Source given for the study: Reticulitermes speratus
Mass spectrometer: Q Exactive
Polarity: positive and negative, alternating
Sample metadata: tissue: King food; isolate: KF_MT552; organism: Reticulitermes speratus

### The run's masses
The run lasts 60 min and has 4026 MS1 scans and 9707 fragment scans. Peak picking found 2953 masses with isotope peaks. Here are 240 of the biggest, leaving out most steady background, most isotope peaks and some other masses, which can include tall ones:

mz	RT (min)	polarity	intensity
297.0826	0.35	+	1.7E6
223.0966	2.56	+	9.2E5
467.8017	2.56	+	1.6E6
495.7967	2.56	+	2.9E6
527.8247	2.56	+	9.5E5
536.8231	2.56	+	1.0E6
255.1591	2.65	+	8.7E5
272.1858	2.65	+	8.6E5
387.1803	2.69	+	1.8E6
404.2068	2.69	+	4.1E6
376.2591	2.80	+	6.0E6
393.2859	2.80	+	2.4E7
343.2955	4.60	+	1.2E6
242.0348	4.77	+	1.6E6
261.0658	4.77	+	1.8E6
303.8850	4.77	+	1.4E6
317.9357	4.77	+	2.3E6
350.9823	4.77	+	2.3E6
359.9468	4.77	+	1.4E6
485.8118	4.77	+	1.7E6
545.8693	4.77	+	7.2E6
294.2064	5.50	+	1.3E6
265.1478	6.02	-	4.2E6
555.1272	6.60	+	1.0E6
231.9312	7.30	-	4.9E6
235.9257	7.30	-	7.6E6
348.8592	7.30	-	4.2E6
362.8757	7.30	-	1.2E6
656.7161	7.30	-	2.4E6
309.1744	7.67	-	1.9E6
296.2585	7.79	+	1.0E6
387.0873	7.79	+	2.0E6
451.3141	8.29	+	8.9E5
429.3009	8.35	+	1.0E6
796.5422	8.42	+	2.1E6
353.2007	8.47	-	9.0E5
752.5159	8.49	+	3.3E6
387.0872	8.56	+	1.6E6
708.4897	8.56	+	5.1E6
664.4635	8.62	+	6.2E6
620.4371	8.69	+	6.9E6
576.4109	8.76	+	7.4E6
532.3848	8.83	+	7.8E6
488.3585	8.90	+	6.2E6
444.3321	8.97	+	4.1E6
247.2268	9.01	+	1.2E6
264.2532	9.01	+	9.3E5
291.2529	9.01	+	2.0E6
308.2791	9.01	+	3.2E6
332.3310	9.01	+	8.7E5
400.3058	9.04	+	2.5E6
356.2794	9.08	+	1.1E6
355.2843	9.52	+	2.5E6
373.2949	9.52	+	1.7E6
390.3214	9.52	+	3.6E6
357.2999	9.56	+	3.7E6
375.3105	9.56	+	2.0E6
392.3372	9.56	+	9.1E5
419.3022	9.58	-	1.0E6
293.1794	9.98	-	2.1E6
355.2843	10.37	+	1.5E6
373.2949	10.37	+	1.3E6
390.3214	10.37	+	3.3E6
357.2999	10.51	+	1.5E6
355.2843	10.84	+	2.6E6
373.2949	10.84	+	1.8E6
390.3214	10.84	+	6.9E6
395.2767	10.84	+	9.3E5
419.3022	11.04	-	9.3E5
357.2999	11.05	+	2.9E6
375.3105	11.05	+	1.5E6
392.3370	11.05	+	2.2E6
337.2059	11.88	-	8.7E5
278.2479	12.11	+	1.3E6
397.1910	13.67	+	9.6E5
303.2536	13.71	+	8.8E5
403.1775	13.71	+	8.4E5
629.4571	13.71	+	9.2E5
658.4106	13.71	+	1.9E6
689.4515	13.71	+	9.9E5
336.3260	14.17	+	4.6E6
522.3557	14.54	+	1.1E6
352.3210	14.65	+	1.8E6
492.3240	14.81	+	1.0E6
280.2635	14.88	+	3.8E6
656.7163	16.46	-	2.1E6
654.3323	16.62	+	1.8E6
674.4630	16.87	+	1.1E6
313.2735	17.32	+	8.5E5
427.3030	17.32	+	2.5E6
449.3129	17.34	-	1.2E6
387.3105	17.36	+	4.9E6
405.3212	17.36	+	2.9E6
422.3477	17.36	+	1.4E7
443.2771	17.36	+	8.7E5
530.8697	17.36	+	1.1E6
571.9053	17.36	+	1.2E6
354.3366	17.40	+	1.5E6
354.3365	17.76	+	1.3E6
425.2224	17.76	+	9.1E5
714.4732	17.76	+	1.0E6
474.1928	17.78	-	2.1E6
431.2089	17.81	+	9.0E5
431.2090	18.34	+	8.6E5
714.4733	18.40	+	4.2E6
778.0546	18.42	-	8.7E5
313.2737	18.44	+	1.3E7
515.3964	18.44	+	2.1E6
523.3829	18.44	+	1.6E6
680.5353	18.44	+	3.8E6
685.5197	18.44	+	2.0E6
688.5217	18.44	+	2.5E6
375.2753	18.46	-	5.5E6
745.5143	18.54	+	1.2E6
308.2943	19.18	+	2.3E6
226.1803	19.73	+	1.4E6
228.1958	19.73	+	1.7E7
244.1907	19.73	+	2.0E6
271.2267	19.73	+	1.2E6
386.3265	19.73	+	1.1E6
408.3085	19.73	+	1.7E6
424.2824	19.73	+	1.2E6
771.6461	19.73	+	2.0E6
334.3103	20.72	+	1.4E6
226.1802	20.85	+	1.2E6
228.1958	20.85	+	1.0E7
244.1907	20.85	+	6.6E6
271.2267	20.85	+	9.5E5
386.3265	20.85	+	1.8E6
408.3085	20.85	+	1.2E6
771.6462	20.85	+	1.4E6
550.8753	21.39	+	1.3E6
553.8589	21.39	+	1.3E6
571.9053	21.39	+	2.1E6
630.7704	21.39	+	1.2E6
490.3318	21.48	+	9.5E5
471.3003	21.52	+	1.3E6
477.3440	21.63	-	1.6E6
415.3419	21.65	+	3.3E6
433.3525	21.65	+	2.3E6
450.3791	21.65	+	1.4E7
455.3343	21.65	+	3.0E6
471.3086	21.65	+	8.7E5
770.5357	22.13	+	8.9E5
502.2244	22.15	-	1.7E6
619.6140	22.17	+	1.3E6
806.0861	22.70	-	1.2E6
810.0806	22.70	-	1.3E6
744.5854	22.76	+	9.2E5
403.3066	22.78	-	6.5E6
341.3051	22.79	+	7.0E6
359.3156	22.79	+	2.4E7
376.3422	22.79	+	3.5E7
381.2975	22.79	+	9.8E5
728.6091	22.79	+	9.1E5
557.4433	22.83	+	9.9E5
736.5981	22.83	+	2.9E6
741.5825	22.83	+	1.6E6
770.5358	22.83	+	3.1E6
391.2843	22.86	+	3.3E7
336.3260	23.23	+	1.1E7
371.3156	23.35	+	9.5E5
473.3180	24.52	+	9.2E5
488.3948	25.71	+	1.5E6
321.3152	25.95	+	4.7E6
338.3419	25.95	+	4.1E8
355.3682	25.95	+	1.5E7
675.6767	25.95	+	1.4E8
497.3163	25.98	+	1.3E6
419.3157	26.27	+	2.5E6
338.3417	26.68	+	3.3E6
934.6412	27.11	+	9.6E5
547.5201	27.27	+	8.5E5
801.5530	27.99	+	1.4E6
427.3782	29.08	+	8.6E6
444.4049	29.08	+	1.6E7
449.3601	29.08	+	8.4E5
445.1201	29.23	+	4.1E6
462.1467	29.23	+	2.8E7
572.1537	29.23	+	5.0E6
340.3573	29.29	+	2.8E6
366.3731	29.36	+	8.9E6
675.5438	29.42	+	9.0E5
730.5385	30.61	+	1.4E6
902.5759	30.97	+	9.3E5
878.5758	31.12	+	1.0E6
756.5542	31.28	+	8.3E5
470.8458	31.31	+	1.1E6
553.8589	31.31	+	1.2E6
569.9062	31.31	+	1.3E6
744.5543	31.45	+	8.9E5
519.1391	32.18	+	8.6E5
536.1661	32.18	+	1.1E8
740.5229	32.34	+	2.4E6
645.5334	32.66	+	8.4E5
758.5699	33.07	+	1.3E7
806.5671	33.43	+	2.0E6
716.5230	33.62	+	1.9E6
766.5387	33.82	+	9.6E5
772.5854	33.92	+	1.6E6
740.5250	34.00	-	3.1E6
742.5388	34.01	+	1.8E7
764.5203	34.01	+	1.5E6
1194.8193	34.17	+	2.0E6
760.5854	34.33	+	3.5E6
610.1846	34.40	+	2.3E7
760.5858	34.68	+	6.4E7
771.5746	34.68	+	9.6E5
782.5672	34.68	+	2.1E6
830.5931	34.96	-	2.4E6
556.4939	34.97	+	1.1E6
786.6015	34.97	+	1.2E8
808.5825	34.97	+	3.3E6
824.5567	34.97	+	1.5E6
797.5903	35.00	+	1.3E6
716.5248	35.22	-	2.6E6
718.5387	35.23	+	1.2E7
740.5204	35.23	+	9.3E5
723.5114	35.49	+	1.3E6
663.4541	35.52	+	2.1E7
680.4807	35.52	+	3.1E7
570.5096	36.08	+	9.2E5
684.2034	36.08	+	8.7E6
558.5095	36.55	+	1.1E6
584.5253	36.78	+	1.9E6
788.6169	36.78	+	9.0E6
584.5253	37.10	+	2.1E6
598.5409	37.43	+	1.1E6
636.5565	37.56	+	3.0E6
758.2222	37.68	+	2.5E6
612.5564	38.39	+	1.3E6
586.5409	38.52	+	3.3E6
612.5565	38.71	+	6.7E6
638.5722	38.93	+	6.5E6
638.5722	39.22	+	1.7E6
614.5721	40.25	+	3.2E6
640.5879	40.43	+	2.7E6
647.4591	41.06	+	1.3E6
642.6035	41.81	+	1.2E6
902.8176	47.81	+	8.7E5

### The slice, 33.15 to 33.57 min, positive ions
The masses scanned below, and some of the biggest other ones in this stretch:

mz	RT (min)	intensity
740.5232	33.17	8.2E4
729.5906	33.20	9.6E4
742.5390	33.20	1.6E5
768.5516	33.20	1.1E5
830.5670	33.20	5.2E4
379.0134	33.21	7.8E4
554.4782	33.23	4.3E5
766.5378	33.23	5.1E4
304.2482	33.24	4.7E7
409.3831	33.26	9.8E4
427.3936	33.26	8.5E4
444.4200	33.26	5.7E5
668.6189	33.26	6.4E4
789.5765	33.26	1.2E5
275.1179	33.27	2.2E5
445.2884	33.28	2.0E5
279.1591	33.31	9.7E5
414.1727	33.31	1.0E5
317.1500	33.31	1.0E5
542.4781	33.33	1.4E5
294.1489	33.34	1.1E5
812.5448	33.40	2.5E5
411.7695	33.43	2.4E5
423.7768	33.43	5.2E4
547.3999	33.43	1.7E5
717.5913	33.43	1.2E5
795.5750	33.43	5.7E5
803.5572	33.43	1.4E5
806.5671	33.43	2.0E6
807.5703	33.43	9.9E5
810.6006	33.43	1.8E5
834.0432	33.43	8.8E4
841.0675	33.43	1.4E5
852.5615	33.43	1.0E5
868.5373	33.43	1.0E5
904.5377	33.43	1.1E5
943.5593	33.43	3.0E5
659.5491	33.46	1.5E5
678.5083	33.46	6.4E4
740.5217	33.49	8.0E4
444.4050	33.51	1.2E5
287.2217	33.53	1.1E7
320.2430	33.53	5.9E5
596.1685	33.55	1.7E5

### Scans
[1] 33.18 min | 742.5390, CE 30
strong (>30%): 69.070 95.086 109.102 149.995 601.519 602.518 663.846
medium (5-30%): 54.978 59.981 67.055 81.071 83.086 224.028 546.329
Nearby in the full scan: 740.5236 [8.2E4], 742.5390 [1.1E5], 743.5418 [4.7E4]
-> [M+H]+ of PE 36:3, C41H76NO8P (rule-based lipid annotation).
Peaks: 149.995 C3H5NO4P+ | 109.102 C8H13+ | 95.086 C7H11+ | 83.086 C6H11+ | 81.071 C6H9+ | 69.070 C5H9+ | 67.055 C5H7+

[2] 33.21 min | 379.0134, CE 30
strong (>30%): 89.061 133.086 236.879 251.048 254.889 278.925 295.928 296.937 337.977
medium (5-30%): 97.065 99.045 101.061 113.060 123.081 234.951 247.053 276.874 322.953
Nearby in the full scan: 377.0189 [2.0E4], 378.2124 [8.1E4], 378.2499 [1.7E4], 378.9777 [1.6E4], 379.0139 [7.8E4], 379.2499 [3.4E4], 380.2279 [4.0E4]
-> Reads as inorganic or metal-containing ion.

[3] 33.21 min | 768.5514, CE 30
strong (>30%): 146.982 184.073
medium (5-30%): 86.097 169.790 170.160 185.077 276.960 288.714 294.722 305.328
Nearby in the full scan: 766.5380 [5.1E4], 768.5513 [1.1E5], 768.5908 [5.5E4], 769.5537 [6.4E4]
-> Best ion formula, uncertain: C43H79NO8P+.

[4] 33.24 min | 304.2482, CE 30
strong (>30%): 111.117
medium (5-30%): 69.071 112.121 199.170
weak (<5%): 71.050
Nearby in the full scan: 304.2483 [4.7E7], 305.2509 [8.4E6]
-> [M+NH4]+ of C16H30O4, probably 2,2,4-Trimethyl-1,3-pentadienol diisobutyrate, CC(C)C(=O)OCC(C)(C)C(OC(=O)C(C)C)C(C)C.
Peaks: 199.170 C12H23O2+ | 111.117 C8H15+ | 69.071 C5H9+
Possible structures for C16H30O4 [M+NH4]+ (probability): 2,2,4-Trimethyl-1,3-pentadienol diisobutyrate, CC(C)C(=O)OCC(C)(C)C(OC(=O)C(C)C)C(C)C 0.87 | (3-butanoyloxy-2,2,4-trimethylpentyl) butanoate, CCCC(=O)OCC(C)(C)C(OC(=O)CCC)C(C)C 0.04 | none of these 0.09

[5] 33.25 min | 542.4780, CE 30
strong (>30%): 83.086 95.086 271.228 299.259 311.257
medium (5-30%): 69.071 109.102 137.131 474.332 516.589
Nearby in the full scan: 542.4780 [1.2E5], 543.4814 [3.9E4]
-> Likely formula C32H60O5 ([M+NH4]+, ion C32H64NO5+).
Peaks: 299.259 C18H35O3+ | 271.228 C16H31O3+ | 109.102 C8H13+ | 95.086 C7H11+ | 83.086 C6H11+

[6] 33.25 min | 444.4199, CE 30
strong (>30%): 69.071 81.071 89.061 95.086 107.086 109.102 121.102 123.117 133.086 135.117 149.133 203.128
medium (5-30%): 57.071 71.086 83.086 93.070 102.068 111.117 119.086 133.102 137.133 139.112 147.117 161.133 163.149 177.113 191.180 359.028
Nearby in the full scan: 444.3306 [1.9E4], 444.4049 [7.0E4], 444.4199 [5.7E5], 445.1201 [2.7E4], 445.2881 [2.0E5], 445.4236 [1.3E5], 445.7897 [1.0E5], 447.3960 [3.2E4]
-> Likely formula C30H50O ([M+NH4]+, ion C30H54NO+).
Peaks: 191.180 C14H23+ | 163.149 C12H19+ | 161.133 C12H17+ | 149.133 C11H17+ | 147.117 C11H15+ | 139.112 C9H15O+ | 137.133 C10H17+ | 135.117 C10H15+ | 133.102 C10H13+ | 123.117 C9H15+ | 121.102 C9H13+ | 119.086 C9H11+ | 111.117 C8H15+ | 109.102 C8H13+ | 107.086 C8H11+ | 95.086 C7H11+ | 93.070 C7H9+ | 83.086 C6H11+ | 81.071 C6H9+ | 71.086 C5H11+ | 69.071 C5H9+ | 57.071 C4H9+
Possible structures (probability): Friedelin, CC1C(=O)CCC2C1(C)CCC1C2(C)CCC2(C)C3CC(C)(C)CCC3(C)CCC12C as [M+NH4]+ 0.08 | CC(C)=CCCC(C)(O)C1CCC2(C)C1CCC1C3(C)CCC(N)C(C)(C)C3CCC12C as [M+H]+ 0.07 | none of these 0.85

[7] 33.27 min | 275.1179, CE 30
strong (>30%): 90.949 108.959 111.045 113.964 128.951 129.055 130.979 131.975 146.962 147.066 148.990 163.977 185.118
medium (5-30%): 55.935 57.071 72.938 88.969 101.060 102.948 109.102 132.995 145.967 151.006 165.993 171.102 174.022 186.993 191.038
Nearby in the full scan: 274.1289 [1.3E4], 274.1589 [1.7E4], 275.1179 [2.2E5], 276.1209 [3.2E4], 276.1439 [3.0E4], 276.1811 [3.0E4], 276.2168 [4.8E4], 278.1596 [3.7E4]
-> Likely iron adduct ion: FeC11H25NO3+.

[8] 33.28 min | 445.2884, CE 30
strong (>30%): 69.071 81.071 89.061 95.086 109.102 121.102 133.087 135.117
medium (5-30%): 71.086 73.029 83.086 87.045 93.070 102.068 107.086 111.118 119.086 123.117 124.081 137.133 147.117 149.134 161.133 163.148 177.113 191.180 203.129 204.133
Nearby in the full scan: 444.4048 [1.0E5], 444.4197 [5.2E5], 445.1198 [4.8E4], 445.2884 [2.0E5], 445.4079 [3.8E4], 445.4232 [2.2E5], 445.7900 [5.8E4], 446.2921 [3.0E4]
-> Unknown. The spectrum may be mixed.

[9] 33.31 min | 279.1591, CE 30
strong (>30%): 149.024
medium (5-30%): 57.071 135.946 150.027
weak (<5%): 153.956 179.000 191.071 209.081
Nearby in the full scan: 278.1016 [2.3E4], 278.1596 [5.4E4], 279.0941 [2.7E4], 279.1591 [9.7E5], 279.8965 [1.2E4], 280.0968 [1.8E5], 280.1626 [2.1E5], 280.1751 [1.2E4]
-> [M+H]+ of C16H22O4; a weak lead is Dibutyl phthalate, CCCCOC(=O)c1ccccc1C(=O)OCCCC or something close to it. Class: Benzene and substituted derivatives.
Peaks: 149.024 C8H5O3+ | 57.071 C4H9+

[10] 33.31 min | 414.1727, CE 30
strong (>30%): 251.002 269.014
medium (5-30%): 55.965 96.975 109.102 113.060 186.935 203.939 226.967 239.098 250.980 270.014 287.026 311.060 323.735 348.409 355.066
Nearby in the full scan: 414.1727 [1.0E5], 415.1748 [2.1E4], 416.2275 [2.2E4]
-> Unassigned.

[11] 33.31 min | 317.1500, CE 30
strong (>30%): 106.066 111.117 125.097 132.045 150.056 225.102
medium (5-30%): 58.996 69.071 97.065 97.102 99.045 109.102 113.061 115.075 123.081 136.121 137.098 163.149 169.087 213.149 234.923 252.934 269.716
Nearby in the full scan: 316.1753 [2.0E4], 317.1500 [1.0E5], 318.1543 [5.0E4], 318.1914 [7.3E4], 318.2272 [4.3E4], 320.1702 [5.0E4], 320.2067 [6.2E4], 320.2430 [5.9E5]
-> No annotation.

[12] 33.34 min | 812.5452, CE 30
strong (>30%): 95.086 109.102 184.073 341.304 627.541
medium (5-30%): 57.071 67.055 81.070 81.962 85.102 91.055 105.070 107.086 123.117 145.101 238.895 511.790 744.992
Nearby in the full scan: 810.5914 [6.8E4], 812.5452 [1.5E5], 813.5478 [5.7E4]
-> Best ion formula, uncertain: C44H79NO10P+. Class: Glycerophospholipids.
Peaks: 184.073 C5H15NO4P+ | 145.101 C11H13+ | 123.117 C9H15+ | 109.102 C8H13+ | 107.086 C8H11+ | 105.070 C8H9+ | 95.086 C7H11+ | 91.055 C7H7+ | 85.102 C6H13+ | 81.070 C6H9+ | 67.055 C5H7+ | 57.071 C4H9+

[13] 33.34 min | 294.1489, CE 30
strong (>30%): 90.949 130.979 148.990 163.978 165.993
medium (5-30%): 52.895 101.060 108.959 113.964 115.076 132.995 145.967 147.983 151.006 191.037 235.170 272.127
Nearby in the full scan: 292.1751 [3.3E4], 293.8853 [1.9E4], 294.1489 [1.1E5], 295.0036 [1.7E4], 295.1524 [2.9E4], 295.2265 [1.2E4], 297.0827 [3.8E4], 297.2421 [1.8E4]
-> Likely iron adduct ion: FeC12H30O4+.

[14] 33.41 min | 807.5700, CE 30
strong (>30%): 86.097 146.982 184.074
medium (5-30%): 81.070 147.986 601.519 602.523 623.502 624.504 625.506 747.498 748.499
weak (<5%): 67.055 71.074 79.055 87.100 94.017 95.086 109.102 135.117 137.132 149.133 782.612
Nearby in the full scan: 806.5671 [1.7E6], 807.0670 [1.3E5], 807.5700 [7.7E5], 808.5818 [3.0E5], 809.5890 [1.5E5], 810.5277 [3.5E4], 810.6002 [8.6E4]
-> Probably PC O-36:4;O, C44H82NO8P, as [M+Na]+. What was isolated is the M+1 isotope of that ion.

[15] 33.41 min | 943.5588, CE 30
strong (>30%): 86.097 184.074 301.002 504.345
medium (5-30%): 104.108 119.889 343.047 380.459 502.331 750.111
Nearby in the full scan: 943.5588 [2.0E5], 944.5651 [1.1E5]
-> Not annotated.

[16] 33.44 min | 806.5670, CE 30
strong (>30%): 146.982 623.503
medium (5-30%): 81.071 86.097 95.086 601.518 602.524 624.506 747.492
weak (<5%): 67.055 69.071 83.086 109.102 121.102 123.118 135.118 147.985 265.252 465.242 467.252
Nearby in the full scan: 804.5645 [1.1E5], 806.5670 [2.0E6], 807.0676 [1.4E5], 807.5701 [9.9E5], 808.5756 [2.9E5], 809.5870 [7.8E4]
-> Likely formula C44H82NO8P ([M+Na]+, ion C44H82NNaO8P+). Class: Glycerophospholipids.
Peaks: 601.518 C37H70NaO4+ | 146.982 C2H5NaO4P+ | 109.102 C8H13+ | 95.086 C7H11+ | 86.097 C5H12N+ | 81.071 C6H9+ | 67.055 C5H7+

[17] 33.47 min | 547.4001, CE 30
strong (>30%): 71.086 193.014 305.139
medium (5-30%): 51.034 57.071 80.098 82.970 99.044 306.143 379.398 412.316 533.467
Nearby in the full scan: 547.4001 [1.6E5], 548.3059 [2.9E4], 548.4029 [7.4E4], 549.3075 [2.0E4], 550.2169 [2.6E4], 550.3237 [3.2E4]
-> Putatively Tris(2-ethylhexyl)trimellitate (C33H54O6, [M+H]+): CCCCC(CC)COC(=O)c1ccc(C(=O)OCC(CC)CCCC)c(C(=O)OCC(CC)CCCC)c1 Stereochemistry is not determined.
Peaks: 305.139 C17H21O5+ | 193.014 C9H5O5+ | 71.086 C5H11+ | 57.071 C4H9+

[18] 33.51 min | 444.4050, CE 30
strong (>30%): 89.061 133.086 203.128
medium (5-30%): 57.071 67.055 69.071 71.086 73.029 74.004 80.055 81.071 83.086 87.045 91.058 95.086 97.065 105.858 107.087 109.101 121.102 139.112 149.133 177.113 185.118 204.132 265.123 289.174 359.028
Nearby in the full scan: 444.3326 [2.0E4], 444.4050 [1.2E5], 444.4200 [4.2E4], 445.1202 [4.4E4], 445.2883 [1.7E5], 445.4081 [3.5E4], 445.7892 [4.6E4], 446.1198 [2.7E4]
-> Likely formula C26H50O4 ([M+NH4]+, ion C26H54NO4+). Class: Fatty Acyls.
Peaks: 203.128 C10H19O4+ | 185.118 C10H17O3+ | 149.133 C11H17+ | 139.112 C9H15O+ | 121.102 C9H13+ | 109.101 C8H13+ | 107.087 C8H11+ | 97.065 C6H9O+ | 95.086 C7H11+ | 87.045 C4H7O2+ | 83.086 C6H11+ | 81.071 C6H9+ | 73.029 C3H5O2+ | 71.086 C5H11+ | 69.071 C5H9+ | 67.055 C5H7+ | 57.071 C4H9+
Possible structures for C26H50O4 [M+NH4]+ (probability): Dioctyl sebacate, CCCCCCCCOC(=O)CCCCCCCCC(=O)OCCCCCCCC 0.25 | bis (2ethylhexyl) sebacate, CCCCC(CC)COC(=O)CCCCCCCCC(=O)OCC(CC)CCCC 0.11 | bis(6-methylheptyl) decanedioate, CC(C)CCCCCOC(=O)CCCCCCCCC(=O)OCCCCCC(C)C 0.07 | none of these 0.57

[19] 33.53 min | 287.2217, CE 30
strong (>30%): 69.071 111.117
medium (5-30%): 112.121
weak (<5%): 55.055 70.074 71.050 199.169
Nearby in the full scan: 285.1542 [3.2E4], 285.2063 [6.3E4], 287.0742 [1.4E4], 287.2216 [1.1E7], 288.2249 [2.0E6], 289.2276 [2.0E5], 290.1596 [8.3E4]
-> C16H30O4, seen as [M+H]+; assigned to 2,2,4-Trimethyl-1,3-pentadienol diisobutyrate, CC(C)C(=O)OCC(C)(C)C(OC(=O)C(C)C)C(C)C.
Peaks: 111.117 C8H15+ | 69.071 C5H9+
Possible structures for C16H30O4 [M+H]+ (probability): 2,2,4-Trimethyl-1,3-pentadienol diisobutyrate, CC(C)C(=O)OCC(C)(C)C(OC(=O)C(C)C)C(C)C 0.93 | none of these 0.07

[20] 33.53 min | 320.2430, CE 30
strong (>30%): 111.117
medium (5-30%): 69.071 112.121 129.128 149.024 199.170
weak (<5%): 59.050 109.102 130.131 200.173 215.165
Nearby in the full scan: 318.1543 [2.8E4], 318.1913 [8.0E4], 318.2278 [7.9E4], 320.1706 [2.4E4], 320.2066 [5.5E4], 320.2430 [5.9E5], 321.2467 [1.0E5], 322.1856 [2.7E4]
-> Likely formula C16H30O5 ([M+NH4]+, ion C16H34NO5+).
Peaks: 199.170 C12H23O2+ | 129.128 C8H17O+ | 111.117 C8H15+ | 69.071 C5H9+

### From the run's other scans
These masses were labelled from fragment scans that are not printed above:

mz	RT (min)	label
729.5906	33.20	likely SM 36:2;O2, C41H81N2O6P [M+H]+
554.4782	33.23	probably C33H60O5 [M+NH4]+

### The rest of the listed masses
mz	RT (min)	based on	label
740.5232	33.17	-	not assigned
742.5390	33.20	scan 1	PE 36:3, C41H76NO8P [M+H]+
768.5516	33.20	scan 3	tentatively C43H79NO8P+
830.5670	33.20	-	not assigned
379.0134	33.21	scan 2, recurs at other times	probably an inorganic or metal-containing ion (perhaps background, or a peak's tail)
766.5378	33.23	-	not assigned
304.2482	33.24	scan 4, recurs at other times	likely 2,2,4-Trimethyl-1,3-pentadienol diisobutyrate, C16H30O4 [M+NH4]+, usually a lab contaminant (perhaps background, or a peak's tail)
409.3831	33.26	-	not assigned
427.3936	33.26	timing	probably [M+H]+ of the molecule that gives 444.4200 (C30H50O)
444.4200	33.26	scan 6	probably C30H50O [M+NH4]+
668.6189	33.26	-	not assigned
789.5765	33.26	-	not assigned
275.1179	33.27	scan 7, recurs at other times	probably an iron adduct ion (perhaps background, or a peak's tail)
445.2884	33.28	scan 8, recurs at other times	not assigned (perhaps background, or a peak's tail)
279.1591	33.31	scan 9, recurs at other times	tentatively Dibutyl phthalate or an isomer, C16H22O4 [M+H]+, usually a lab contaminant (perhaps background, or a peak's tail)
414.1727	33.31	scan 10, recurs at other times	not assigned (perhaps background, or a peak's tail)
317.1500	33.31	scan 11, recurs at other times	not assigned (perhaps background, or a peak's tail)
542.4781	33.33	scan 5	probably C32H60O5 [M+NH4]+
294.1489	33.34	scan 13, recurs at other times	probably an iron adduct ion (perhaps background, or a peak's tail)
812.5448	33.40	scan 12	tentatively C44H79NO10P+
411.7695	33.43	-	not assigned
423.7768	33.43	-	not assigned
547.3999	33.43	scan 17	putatively Tris(2-ethylhexyl)trimellitate or an isomer, C33H54O6 [M+H]+, usually a lab contaminant
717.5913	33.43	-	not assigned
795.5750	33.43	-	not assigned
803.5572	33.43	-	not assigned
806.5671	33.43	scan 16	probably C44H82NO8P [M+Na]+
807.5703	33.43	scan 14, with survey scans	probably an isotope peak of 806.5671
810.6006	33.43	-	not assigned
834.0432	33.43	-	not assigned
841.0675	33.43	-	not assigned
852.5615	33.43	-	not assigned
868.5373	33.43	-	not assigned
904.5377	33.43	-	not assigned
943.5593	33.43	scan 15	not assigned
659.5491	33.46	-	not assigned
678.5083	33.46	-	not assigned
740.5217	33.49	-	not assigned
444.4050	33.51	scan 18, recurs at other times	probably C26H50O4 [M+NH4]+ (perhaps background, or a peak's tail)
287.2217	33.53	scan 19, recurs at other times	2,2,4-Trimethyl-1,3-pentadienol diisobutyrate, C16H30O4 [M+H]+, usually a lab contaminant (perhaps background, or a peak's tail)
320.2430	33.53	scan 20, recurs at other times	probably C16H30O5 [M+NH4]+ (perhaps background, or a peak's tail)
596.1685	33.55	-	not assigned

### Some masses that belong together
- At 33.26 min, 2 masses probably come from one molecule, C30H50O: 444.4200 [M+NH4]+ and 427.3936 [M+H]+.